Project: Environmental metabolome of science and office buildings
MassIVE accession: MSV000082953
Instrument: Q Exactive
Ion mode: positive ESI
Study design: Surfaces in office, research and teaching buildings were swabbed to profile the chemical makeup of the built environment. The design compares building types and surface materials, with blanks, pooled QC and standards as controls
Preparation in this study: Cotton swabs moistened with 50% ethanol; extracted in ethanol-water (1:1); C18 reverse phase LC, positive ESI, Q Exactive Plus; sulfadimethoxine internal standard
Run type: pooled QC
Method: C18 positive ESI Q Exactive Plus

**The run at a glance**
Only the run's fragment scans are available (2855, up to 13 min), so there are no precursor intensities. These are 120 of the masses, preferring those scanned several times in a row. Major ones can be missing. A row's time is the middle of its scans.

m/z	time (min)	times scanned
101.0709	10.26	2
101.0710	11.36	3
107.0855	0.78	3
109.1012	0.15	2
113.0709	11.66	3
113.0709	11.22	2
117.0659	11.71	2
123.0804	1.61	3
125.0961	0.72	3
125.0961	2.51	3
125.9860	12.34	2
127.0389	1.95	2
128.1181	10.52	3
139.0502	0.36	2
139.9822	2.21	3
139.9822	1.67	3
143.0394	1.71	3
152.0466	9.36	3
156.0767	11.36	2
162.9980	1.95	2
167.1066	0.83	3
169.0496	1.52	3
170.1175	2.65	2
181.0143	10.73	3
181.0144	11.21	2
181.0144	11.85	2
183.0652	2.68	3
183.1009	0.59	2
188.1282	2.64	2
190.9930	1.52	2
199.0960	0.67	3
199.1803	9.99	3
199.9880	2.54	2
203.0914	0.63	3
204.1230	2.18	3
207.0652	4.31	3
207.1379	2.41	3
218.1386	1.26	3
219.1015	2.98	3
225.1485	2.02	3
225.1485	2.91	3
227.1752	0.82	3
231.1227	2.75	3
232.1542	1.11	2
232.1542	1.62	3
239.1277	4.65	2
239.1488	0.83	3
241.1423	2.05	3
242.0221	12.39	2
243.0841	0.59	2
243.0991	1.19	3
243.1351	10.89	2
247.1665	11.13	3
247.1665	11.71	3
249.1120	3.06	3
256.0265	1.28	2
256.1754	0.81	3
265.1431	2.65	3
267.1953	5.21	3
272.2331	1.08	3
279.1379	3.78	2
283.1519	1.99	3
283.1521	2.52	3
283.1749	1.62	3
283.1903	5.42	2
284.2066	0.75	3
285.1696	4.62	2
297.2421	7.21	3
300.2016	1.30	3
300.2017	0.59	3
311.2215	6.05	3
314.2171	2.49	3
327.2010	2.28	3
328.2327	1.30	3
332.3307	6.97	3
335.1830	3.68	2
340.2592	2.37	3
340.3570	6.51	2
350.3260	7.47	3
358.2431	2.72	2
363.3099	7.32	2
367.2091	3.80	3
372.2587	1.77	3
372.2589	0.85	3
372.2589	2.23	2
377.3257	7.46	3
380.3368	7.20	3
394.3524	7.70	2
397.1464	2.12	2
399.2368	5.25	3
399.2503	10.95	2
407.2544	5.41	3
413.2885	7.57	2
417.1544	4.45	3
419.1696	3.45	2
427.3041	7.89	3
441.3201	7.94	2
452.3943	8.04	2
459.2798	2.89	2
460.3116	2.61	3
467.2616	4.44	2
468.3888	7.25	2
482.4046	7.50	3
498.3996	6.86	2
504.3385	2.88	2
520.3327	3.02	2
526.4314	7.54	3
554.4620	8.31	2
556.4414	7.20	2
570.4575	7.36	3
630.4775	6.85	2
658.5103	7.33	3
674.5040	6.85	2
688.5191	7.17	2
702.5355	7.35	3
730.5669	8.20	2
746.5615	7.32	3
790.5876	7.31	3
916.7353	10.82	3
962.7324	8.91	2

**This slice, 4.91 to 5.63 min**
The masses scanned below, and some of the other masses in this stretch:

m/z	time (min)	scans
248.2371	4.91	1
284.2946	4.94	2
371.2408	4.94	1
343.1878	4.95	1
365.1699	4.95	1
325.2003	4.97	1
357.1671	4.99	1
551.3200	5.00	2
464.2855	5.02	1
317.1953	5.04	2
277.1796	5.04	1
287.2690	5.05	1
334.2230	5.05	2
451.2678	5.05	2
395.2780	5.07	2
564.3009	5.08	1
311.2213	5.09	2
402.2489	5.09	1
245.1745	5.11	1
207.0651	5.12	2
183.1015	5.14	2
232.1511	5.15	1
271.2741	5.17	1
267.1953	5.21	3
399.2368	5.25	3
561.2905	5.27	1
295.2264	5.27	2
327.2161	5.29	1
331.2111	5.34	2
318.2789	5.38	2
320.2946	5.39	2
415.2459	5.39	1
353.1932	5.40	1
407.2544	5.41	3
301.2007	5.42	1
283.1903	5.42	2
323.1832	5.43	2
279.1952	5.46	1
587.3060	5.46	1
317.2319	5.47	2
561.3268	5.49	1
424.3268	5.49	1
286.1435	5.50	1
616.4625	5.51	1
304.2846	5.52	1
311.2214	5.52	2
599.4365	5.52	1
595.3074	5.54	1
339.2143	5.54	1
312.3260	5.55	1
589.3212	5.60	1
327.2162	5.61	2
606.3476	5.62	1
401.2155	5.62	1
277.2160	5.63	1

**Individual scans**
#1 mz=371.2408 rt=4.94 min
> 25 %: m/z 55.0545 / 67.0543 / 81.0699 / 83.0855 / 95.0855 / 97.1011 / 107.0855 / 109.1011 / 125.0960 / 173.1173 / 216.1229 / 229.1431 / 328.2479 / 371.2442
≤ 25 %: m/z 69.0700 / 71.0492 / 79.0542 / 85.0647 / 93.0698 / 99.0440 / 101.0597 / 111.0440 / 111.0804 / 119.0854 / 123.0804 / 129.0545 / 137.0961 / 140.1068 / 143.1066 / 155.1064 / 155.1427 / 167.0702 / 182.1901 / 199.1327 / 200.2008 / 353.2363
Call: Likely formula C20H34O6 ([M+H]+, ion C20H35O6+). (p = 0.79).
Assigned peaks: 371.2442 precursor | 229.1431 C12H21O4+ | 199.1327 C11H19O3+ | 173.1173 C9H17O3+ | 167.0702 C9H11O3+ | 155.1427 C10H19O+ | 155.1064 C9H15O2+ | 143.1066 C8H15O2+ | 137.0961 C9H13O+ | 129.0545 C6H9O3+ | 125.0960 C8H13O+ | 123.0804 C8H11O+ | 119.0854 C9H11+ | 111.0804 C7H11O+ | 111.0440 C6H7O2+ | 109.1011 C8H13+ | 107.0855 C8H11+ | 101.0597 C5H9O2+ | 99.0440 C5H7O2+ | 97.1011 C7H13+ | 95.0855 C7H11+ | 93.0698 C7H9+ | 85.0647 C5H9O+ | 83.0855 C6H11+ | 81.0699 C6H9+ | 79.0542 C6H7+ | 71.0492 C4H7O+ | 69.0700 C5H9+ | 67.0543 C5H7+ | 55.0545 C4H7+

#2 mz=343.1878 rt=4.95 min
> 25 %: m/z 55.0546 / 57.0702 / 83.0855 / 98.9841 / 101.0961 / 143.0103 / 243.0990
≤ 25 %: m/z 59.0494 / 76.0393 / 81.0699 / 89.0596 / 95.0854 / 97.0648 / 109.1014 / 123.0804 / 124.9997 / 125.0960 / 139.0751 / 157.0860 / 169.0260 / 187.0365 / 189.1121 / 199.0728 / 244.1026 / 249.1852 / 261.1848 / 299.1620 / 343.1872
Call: [M+H]+ of C14H31O7P; a weak lead is bis(2-butoxyethyl) 2-hydroxyethyl phosphate, CCCCOCCOP(=O)(OCCO)OCCOCCCC or something close to it. (p = 0.52). Likely class: Organic phosphoric acids and derivatives.
Assigned peaks: 343.1872 precursor | 243.0990 C8H20O6P+ | 199.0728 C6H16O5P+ | 189.1121 C9H17O4+ | 187.0365 C4H12O6P+ | 169.0260 C4H10O5P+ | 143.0103 C2H8O5P+ | 139.0751 C8H11O2+ | 125.0960 C8H13O+ | 124.9997 C2H6O4P+ | 101.0961 C6H13O+ | 98.9841 H4O4P+ | 95.0854 C7H11+ | 89.0596 C4H9O2+ | 83.0855 C6H11+ | 59.0494 C3H7O+ | 57.0702 C4H9+ | 55.0546 C4H7+
Structure candidates for C14H31O7P [M+H]+, most likely first: bis(2-butoxyethyl) 2-hydroxyethyl phosphate, CCCCOCCOP(=O)(OCCO)OCCOCCCC (0.23) | CCCCOCCOCCOP(=O)(O)OCCOCCCC (in silico) (0.05) | something else (0.72)

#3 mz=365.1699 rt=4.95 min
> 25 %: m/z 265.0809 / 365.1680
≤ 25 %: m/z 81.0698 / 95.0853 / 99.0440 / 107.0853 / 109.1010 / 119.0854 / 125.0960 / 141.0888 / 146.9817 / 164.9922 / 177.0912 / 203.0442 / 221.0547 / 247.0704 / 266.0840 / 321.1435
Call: Elutes with scan 2, and together they fit one molecule, C14H31O7P, as [M+H]+ there and [M+Na]+ here. Likely bis(2-butoxyethyl) 2-hydroxyethyl phosphate, CCCCOCCOP(=O)(OCCO)OCCOCCCC (C14H31O7P, [M+Na]+). (p = 0.73). Likely class: Organic phosphoric acids and derivatives.
Assigned peaks: 365.1680 precursor | 321.1435 C12H27NaO6P+ loss of C2H4O | 265.0809 C8H19NaO6P+ | 247.0704 C8H17NaO5P+ | 221.0547 C6H15NaO5P+ | 203.0442 C6H13NaO4P+ | 164.9922 C2H7NaO5P+ | 146.9817 C2H5NaO4P+ | 141.0888 C6H14NaO2+ | 95.0853 C7H11+ | 81.0698 C6H9+
Structure candidates for C14H31O7P [M+Na]+, most likely first: bis(2-butoxyethyl) 2-hydroxyethyl phosphate, CCCCOCCOP(=O)(OCCO)OCCOCCCC (0.73) | something else (0.27)

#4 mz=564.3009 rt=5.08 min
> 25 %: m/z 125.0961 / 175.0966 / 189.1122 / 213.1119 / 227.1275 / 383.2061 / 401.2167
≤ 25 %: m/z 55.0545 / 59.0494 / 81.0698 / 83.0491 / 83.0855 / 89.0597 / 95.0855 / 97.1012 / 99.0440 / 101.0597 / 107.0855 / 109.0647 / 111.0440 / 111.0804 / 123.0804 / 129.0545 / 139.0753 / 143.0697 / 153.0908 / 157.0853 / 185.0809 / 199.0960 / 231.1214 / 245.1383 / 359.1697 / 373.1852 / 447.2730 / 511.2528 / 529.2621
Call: Likely formula C26H42O12 ([M+NH4]+, ion C26H46NO12+). (p = 0.81).
Assigned peaks: 511.2528 C26H39O10+ loss of 2 H2O + NH3 | 401.2167 C20H33O8+ | 383.2061 C20H31O7+ | 373.1852 C18H29O8+ | 359.1697 C17H27O8+ | 245.1383 C12H21O5+ | 227.1275 C12H19O4+ | 213.1119 C11H17O4+ | 199.0960 C10H15O4+ | 189.1122 C9H17O4+ | 185.0809 C9H13O4+ | 175.0966 C8H15O4+ | 157.0853 C8H13O3+ | 153.0908 C9H13O2+ | 143.0697 C7H11O3+ | 139.0753 C8H11O2+ | 129.0545 C6H9O3+ | 125.0961 C8H13O+ | 123.0804 C8H11O+ | 111.0804 C7H11O+ | 111.0440 C6H7O2+ | 109.0647 C7H9O+ | 107.0855 C8H11+ | 101.0597 C5H9O2+ | 99.0440 C5H7O2+ | 97.1012 C7H13+ | 95.0855 C7H11+ | 89.0597 C4H9O2+ | 83.0855 C6H11+ | 83.0491 C5H7O+ | 81.0698 C6H9+ | 59.0494 C3H7O+ | 55.0545 C4H7+

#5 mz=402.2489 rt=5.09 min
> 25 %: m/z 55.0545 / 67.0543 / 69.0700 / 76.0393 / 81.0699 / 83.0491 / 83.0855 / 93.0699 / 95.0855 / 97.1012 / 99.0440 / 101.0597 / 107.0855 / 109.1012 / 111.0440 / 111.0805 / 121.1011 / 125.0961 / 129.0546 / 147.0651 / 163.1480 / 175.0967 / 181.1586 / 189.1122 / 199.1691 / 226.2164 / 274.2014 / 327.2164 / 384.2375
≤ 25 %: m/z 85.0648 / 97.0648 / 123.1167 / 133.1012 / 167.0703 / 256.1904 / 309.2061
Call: Likely formula C20H35NO7 ([M+H]+, ion C20H36NO7+). (p = 1.00). Likely class: Carboxylic acids and derivatives.
Assigned peaks: 384.2375 C20H34NO6+ loss of H2O | 327.2164 C18H31O5+ loss of C2H5NO2 | 309.2061 C18H29O4+ loss of C2H7NO3 | 274.2014 C14H28NO4+ | 256.1904 C14H26NO3+ | 226.2164 C14H28NO+ | 199.1691 C12H23O2+ | 189.1122 C9H17O4+ | 181.1586 C12H21O+ | 175.0967 C8H15O4+ | 167.0703 C9H11O3+ | 163.1480 C12H19+ | 147.0651 C6H11O4+ | 133.1012 C10H13+ | 129.0546 C6H9O3+ | 125.0961 C8H13O+ | 123.1167 C9H15+ | 121.1011 C9H13+ | 111.0805 C7H11O+ | 111.0440 C6H7O2+ | 109.1012 C8H13+ | 107.0855 C8H11+ | 101.0597 C5H9O2+ | 99.0440 C5H7O2+ | 97.1012 C7H13+ | 97.0648 C6H9O+ | 95.0855 C7H11+ | 93.0699 C7H9+ | 85.0648 C5H9O+ | 83.0855 C6H11+ | 83.0491 C5H7O+ | 81.0699 C6H9+ | 76.0393 C2H6NO2+ | 69.0700 C5H9+ | 67.0543 C5H7+ | 55.0545 C4H7+
Structure candidates for C20H35NO7 [M+H]+, most likely first: O=C(O)CCCCC(=O)OCCCCCCCCCCCC(=O)NCC(=O)O (in silico) (0.18) | something else (0.82)

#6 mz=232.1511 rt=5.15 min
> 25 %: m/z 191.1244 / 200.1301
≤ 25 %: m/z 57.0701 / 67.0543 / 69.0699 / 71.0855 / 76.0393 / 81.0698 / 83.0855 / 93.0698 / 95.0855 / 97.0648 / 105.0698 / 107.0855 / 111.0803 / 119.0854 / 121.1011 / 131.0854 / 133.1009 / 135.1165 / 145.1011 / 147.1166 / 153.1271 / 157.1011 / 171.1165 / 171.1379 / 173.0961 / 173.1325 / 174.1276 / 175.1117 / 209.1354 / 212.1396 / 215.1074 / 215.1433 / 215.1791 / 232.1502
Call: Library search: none. No formula scored well. By mass alone: 171.1379 C10H19O2+.

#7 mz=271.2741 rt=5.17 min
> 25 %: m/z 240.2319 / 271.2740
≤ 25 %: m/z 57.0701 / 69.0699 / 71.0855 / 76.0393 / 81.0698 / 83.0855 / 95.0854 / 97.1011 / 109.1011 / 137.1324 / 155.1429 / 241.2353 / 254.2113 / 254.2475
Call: Likely formula C16H34N2O ([M+H]+, ion C16H35N2O+). (p = 0.96).
Assigned peaks: 271.2740 precursor | 254.2475 C16H32NO+ loss of NH3 | 240.2319 C15H30NO+ loss of CH5N | 155.1429 C10H19O+ | 95.0854 C7H11+ | 83.0855 C6H11+ | 81.0698 C6H9+ | 71.0855 C5H11+
Structure candidates for C16H34N2O [M+H]+, most likely first: N-[3-(methylamino)propyl]dodecanamide, CCCCCCCCCCCC(=O)NCCCNC (0.25) | something else (0.75)

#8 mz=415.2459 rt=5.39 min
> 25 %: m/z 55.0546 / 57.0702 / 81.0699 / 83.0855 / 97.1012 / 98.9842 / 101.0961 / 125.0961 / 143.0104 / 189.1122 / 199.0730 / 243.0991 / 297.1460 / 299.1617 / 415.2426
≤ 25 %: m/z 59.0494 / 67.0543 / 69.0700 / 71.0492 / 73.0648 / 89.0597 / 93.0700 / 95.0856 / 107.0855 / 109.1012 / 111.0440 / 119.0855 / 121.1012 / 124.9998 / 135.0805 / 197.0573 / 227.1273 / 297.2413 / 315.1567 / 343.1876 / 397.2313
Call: Level 3: C18H39O8P | [M+H]+ | C(COCCCC)OP(=O)(OCCOCCCC)OCCOCCC(C)O or isomer.
Assigned peaks: 415.2426 precursor | 343.1876 C14H32O7P+ loss of C4H8O | 315.1567 C12H28O7P+ | 299.1617 C12H28O6P+ | 297.1460 C12H26O6P+ | 243.0991 C8H20O6P+ | 199.0730 C6H16O5P+ | 197.0573 C6H14O5P+ | 143.0104 C2H8O5P+ | 124.9998 C2H6O4P+ | 101.0961 C6H13O+ | 98.9842 H4O4P+ | 89.0597 C4H9O2+ | 83.0855 C6H11+ | 81.0699 C6H9+ | 73.0648 C4H9O+ | 71.0492 C4H7O+ | 69.0700 C5H9+ | 59.0494 C3H7O+ | 57.0702 C4H9+ | 55.0546 C4H7+

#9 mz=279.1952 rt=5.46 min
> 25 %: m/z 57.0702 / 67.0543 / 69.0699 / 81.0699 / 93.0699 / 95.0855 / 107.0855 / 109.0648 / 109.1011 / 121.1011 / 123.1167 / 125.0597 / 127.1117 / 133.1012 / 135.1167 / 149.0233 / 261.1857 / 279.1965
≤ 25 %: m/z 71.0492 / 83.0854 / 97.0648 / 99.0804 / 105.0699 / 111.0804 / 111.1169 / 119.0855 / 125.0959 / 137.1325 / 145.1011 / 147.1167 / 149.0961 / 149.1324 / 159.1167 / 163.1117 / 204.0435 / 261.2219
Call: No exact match. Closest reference: FA 17:2;O ([M+H-H2O]+ 265.2162), shifted by +13.9793 (+O -H2). That gives C17H27O3+. The scaffold is a hypothesis.
Assigned peaks: 279.1965 precursor | 163.1117 C11H15O+ | 159.1167 C12H15+ | 149.1324 C11H17+ | 149.0961 C10H13O+ | 147.1167 C11H15+ | 145.1011 C11H13+ | 137.1325 C10H17+ | 135.1167 C10H15+ | 133.1012 C10H13+ | 123.1167 C9H15+ | 121.1011 C9H13+ | 119.0855 C9H11+ | 111.0804 C7H11O+ | 109.1011 C8H13+ | 109.0648 C7H9O+ | 107.0855 C8H11+ | 105.0699 C8H9+ | 99.0804 C6H11O+ | 97.0648 C6H9O+ | 95.0855 C7H11+ | 93.0699 C7H9+ | 83.0854 C6H11+ | 81.0699 C6H9+ | 71.0492 C4H7O+ | 69.0699 C5H9+ | 67.0543 C5H7+ | 57.0702 C4H9+

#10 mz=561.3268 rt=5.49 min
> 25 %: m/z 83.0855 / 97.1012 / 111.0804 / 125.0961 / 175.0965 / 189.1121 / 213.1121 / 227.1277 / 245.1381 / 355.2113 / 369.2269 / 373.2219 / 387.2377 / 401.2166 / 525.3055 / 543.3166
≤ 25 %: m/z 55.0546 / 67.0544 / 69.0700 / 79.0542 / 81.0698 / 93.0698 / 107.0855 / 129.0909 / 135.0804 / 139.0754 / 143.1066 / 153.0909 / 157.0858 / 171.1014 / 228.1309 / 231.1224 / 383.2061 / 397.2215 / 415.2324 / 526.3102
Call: Ion formula probably C28H49O11+.
Assigned peaks: 543.3166 C28H47O10+ loss of H2O | 525.3055 C28H45O9+ loss of 2 H2O | 415.2324 C21H35O8+ | 401.2166 C20H33O8+ | 397.2215 C21H33O7+ | 387.2377 C20H35O7+ | 383.2061 C20H31O7+ | 373.2219 C19H33O7+ | 369.2269 C20H33O6+ | 355.2113 C19H31O6+ | 245.1381 C12H21O5+ | 231.1224 C11H19O5+ | 227.1277 C12H19O4+ | 213.1121 C11H17O4+ | 189.1121 C9H17O4+ | 175.0965 C8H15O4+ | 171.1014 C9H15O3+ | 157.0858 C8H13O3+ | 153.0909 C9H13O2+ | 143.1066 C8H15O2+ | 139.0754 C8H11O2+ | 135.0804 C9H11O+ | 129.0909 C7H13O2+ | 125.0961 C8H13O+ | 111.0804 C7H11O+ | 107.0855 C8H11+ | 97.1012 C7H13+ | 93.0698 C7H9+ | 83.0855 C6H11+ | 81.0698 C6H9+ | 79.0542 C6H7+ | 69.0700 C5H9+ | 67.0544 C5H7+ | 55.0546 C4H7+

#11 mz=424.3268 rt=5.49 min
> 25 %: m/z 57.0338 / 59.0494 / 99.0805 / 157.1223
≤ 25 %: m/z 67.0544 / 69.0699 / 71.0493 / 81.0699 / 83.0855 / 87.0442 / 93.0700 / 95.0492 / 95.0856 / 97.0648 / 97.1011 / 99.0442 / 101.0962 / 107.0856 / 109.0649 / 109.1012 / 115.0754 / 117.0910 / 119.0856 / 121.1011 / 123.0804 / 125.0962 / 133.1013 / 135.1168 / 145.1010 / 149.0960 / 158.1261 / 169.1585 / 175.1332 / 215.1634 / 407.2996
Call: Tentatively C=CCOCC(C)OCC(C)OCC(C)OCC(C)OCC(C)OCC(C)O (C21H42O7, [M+NH4]+). (p = 0.58). Likely class: Organooxygen compounds.
Assigned peaks: 407.2996 C21H43O7+ loss of NH3 | 215.1634 C12H23O3+ | 175.1332 C9H19O3+ | 157.1223 C9H17O2+ | 133.1013 C10H13+ | 125.0962 C8H13O+ | 117.0910 C6H13O2+ | 115.0754 C6H11O2+ | 109.1012 C8H13+ | 107.0856 C8H11+ | 101.0962 C6H13O+ | 99.0805 C6H11O+ | 97.0648 C6H9O+ | 95.0856 C7H11+ | 93.0700 C7H9+ | 83.0855 C6H11+ | 81.0699 C6H9+ | 69.0699 C5H9+ | 59.0494 C3H7O+ | 57.0338 C3H5O+
Structure candidates for C21H42O7 [M+NH4]+, most likely first: C=CCOCC(C)OCC(C)OCC(C)OCC(C)OCC(C)OCC(C)O (0.58) | C=CCOC(C)COC(C)COC(C)COC(C)COC(C)COC(C)CO (in silico) (0.03) | something else (0.39)

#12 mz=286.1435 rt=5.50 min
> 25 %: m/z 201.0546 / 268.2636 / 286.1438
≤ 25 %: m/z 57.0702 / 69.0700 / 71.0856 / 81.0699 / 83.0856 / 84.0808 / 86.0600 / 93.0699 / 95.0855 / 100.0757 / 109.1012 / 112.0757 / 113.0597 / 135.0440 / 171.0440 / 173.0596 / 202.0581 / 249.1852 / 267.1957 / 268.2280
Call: The ion is C17H20NO3+. (p = 1.00). Likely class: Benzodioxoles.
Assigned peaks: 286.1438 precursor | 201.0546 C12H9O3+ loss of C5H11N | 135.0440 C8H7O2+ | 113.0597 C6H9O2+ | 112.0757 C6H10NO+ | 109.1012 C8H13+ | 95.0855 C7H11+ | 86.0600 C4H8NO+ | 81.0699 C6H9+ | 71.0856 C5H11+ | 69.0700 C5H9+ | 57.0702 C4H9+

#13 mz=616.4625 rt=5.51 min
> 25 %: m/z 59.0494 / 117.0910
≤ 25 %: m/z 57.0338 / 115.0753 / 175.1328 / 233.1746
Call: Likely PPG (10), CC(O)COC(C)COC(C)COC(C)COC(C)COC(C)COC(C)COC(C)COC(C)COC(C)CO (C30H62O11, [M+NH4]+). (p = 0.81). Likely class: Organooxygen compounds.
Assigned peaks: 233.1746 C12H25O4+ | 175.1328 C9H19O3+ | 117.0910 C6H13O2+ | 115.0753 C6H11O2+ | 59.0494 C3H7O+ | 57.0338 C3H5O+
Structure candidates for C30H62O11 [M+NH4]+, most likely first: PPG (10), CC(O)COC(C)COC(C)COC(C)COC(C)COC(C)COC(C)COC(C)COC(C)COC(C)CO (0.81) | CC(O)COC(C)COC(C)COC(C)COC(C)COCC(C)OCC(C)OCC(C)OCC(C)OCC(C)O (0.06) | something else (0.13)

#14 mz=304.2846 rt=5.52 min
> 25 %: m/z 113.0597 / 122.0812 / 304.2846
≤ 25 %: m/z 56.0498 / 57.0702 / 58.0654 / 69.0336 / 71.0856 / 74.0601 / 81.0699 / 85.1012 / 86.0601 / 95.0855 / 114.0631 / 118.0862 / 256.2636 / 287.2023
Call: [M+H]+ of C17H37NO3; a weak lead is N,N-bis(2-hydroxyethyl)tridecan-1-amine oxide, CCCCCCCCCCCCC[N+]([O-])(CCO)CCO or something close to it. (p = 0.58).
Assigned peaks: 304.2846 precursor | 122.0812 C4H12NO3+ | 118.0862 C5H12NO2+ | 113.0597 C6H9O2+ | 86.0601 C4H8NO+ | 85.1012 C6H13+ | 74.0601 C3H8NO+ | 71.0856 C5H11+ | 58.0654 C3H8N+ | 57.0702 C4H9+ | 56.0498 C3H6N+

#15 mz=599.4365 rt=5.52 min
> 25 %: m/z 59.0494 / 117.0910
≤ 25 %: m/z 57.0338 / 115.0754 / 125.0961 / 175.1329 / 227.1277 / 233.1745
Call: Elutes with scan 13, and the two masses fit one molecule, C30H62O11, as [M+NH4]+ there and [M+H]+ here. [M+H]+, C30H62O11, CC(O)COC(C)COC(C)COC(C)COC(C)COC(C)COC(C)COC(C)COC(C)COC(C)CO, PPG (10) [level 2]. Class: Organic oxygen compounds / Organooxygen compounds.
Assigned peaks: 233.1745 C12H25O4+ | 175.1329 C9H19O3+ | 117.0910 C6H13O2+ | 115.0754 C6H11O2+ | 59.0494 C3H7O+ | 57.0338 C3H5O+

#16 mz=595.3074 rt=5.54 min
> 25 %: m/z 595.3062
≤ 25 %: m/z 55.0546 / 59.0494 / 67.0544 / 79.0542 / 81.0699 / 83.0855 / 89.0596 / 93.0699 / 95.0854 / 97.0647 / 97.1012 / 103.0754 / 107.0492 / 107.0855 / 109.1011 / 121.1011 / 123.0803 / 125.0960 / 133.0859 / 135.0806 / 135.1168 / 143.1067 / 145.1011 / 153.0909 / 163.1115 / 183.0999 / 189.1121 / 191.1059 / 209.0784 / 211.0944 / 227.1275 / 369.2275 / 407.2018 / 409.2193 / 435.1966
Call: Ion formula probably C29H48NaO11+. Another ion of the same compound would help confirm this. (p = 0.72).
Assigned peaks: 595.3062 precursor | 409.2193 C20H34NaO7+ | 369.2275 C20H33O6+ | 227.1275 C12H19O4+ | 211.0944 C9H16NaO4+ | 209.0784 C9H14NaO4+ | 191.1059 C12H15O2+ | 189.1121 C9H17O4+ | 183.0999 C8H16NaO3+ | 163.1115 C11H15O+ | 153.0909 C9H13O2+ | 145.1011 C11H13+ | 143.1067 C8H15O2+ | 135.1168 C10H15+ | 135.0806 C9H11O+ | 133.0859 C6H13O3+ | 125.0960 C8H13O+ | 123.0803 C8H11O+ | 121.1011 C9H13+ | 109.1011 C8H13+ | 107.0855 C8H11+ | 107.0492 C7H7O+ | 103.0754 C5H11O2+ | 97.1012 C7H13+ | 97.0647 C6H9O+ | 95.0854 C7H11+ | 93.0699 C7H9+ | 89.0596 C4H9O2+ | 83.0855 C6H11+ | 81.0699 C6H9+ | 79.0542 C6H7+ | 67.0544 C5H7+ | 59.0494 C3H7O+ | 55.0546 C4H7+

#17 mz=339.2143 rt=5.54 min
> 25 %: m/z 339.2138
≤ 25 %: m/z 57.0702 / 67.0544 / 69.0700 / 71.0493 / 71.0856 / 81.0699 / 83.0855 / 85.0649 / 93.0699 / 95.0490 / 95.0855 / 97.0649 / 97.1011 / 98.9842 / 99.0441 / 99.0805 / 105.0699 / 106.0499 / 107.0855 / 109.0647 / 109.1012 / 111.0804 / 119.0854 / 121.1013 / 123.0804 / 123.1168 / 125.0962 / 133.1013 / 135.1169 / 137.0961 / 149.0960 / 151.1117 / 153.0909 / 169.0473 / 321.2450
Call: Likely formula C17H32O5 ([M+Na]+, ion C17H32NaO5+). (p = 0.81).
Assigned peaks: 339.2138 precursor | 169.0473 C6H10NaO4+ | 153.0909 C9H13O2+ | 151.1117 C10H15O+ | 149.0960 C10H13O+ | 137.0961 C9H13O+ | 135.1169 C10H15+ | 133.1013 C10H13+ | 125.0962 C8H13O+ | 123.1168 C9H15+ | 123.0804 C8H11O+ | 121.1013 C9H13+ | 119.0854 C9H11+ | 111.0804 C7H11O+ | 109.1012 C8H13+ | 109.0647 C7H9O+ | 107.0855 C8H11+ | 105.0699 C8H9+ | 99.0805 C6H11O+ | 99.0441 C5H7O2+ | 97.1011 C7H13+ | 97.0649 C6H9O+ | 95.0855 C7H11+ | 95.0490 C6H7O+ | 93.0699 C7H9+ | 85.0649 C5H9O+ | 83.0855 C6H11+ | 81.0699 C6H9+ | 71.0856 C5H11+ | 71.0493 C4H7O+ | 69.0700 C5H9+ | 67.0544 C5H7+ | 57.0702 C4H9+

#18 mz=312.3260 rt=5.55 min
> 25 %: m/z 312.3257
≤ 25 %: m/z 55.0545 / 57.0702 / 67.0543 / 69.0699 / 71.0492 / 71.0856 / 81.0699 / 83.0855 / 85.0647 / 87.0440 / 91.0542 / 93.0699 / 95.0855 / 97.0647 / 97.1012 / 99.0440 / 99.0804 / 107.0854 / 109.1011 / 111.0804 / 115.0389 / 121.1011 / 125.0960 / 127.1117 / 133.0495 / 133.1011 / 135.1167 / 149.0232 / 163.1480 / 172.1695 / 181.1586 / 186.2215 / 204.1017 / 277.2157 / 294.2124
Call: Ion formula probably C20H42NO+. This scan alone may not settle the call.

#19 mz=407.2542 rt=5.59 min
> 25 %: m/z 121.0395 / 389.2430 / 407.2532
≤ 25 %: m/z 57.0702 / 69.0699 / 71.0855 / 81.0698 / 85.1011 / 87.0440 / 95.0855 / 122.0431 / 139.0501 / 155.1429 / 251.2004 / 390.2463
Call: Likely formula C22H34N2O5 ([M+H]+, ion C22H35N2O5+). This scan alone may not settle the call. (p = 0.75).
Assigned peaks: 407.2532 precursor | 389.2430 C22H33N2O4+ loss of H2O | 251.2004 C16H27O2+ | 155.1429 C10H19O+ | 139.0501 C6H7N2O2+ | 121.0395 C6H5N2O+ | 95.0855 C7H11+ | 87.0440 C4H7O2+ | 85.1011 C6H13+ | 81.0698 C6H9+ | 71.0855 C5H11+ | 69.0699 C5H9+ | 57.0702 C4H9+
Structure candidates for C22H34N2O5 [M+H]+, most likely first: O=C(O)CCCCCCCCCCCCCCC(=O)Nc1ncccc1C(=O)O (in silico) (0.13) | something else (0.87)

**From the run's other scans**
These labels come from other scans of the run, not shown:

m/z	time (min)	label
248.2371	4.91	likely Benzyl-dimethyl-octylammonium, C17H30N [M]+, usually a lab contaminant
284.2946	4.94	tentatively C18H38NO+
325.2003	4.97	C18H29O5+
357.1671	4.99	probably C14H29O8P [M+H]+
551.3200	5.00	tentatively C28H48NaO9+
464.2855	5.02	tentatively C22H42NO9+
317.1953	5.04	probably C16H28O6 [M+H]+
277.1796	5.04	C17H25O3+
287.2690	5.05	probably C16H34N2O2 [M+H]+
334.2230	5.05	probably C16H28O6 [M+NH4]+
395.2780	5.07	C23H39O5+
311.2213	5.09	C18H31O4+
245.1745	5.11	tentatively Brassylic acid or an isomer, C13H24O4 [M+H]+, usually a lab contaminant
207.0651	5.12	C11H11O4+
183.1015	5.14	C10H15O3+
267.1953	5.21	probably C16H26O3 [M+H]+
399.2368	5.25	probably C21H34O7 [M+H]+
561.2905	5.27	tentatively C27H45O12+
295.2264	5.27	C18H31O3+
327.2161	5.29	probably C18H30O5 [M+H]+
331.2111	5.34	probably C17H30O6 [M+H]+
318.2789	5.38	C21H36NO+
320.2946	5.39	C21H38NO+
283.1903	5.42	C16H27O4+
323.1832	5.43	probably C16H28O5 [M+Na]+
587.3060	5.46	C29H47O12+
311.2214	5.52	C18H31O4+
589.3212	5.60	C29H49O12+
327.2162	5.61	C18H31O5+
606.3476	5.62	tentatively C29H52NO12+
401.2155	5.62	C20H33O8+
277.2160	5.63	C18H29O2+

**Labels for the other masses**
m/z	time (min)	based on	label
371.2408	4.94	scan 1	probably C20H34O6 [M+H]+
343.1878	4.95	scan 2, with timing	probably [M+H]+ of the molecule that gives 365.1699 (likely bis(2-butoxyethyl) 2-hydroxyethyl phosphate), usually a lab contaminant
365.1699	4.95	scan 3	likely bis(2-butoxyethyl) 2-hydroxyethyl phosphate, C14H31O7P [M+Na]+, usually a lab contaminant
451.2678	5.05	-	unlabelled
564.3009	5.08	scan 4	probably C26H42O12 [M+NH4]+
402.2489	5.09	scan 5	probably C20H35NO7 [M+H]+
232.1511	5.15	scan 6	unlabelled
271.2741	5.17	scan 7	probably C16H34N2O [M+H]+
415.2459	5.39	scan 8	tentatively CCCCOCCOP(=O)(OCCOCCCC)OCCOCCC(C)O or an isomer, C18H39O8P [M+H]+, usually a lab contaminant
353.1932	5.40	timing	probably [M+Na]+ of the molecule that gives 331.2111 (C17H30O6)
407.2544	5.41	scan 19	probably C22H34N2O5 [M+H]+
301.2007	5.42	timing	probably [M+H]+ of the molecule that gives 323.1832 (C16H28O5)
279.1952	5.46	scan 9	C17H27O3+
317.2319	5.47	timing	probably [M+H]+ of the molecule that gives 339.2143 (C17H32O5)
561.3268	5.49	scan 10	tentatively C28H49O11+
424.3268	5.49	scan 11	tentatively C=CCOCC(C)OCC(C)OCC(C)OCC(C)OCC(C)OCC(C)O, C21H42O7 [M+NH4]+, usually a lab contaminant
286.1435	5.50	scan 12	C17H20NO3+
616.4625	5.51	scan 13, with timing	probably [M+NH4]+ of the molecule that gives 599.4365 (putatively PPG (10)), usually a lab contaminant
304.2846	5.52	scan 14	tentatively N,N-bis(2-hydroxyethyl)tridecan-1-amine oxide or an isomer, C17H37NO3 [M+H]+, usually a lab contaminant
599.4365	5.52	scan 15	putatively PPG (10), C30H62O11 [M+H]+, usually a lab contaminant
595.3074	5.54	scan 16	tentatively C29H48NaO11+
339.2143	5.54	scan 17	probably C17H32O5 [M+Na]+
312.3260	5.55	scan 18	tentatively C20H42NO+

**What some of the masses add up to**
- At 4.95 min, 2 masses probably come from one molecule, likely bis(2-butoxyethyl) 2-hydroxyethyl phosphate (C14H31O7P), usually a lab contaminant: 365.1699 [M+Na]+ and 343.1878 [M+H]+.
- At 5.34 min, 2 masses probably come from one molecule, C17H30O6: 331.2111 [M+H]+ and 353.1932 [M+Na]+.
- At 5.43 min, 2 masses probably come from one molecule, C16H28O5: 323.1832 [M+Na]+ and 301.2007 [M+H]+.
- At 5.52 min, 2 masses probably come from one molecule, putatively PPG (10) (C30H62O11), usually a lab contaminant: 599.4365 [M+H]+ and 616.4625 [M+NH4]+.
- At 5.54 min, 2 masses probably come from one molecule, C17H32O5: 339.2143 [M+Na]+ and 317.2319 [M+H]+.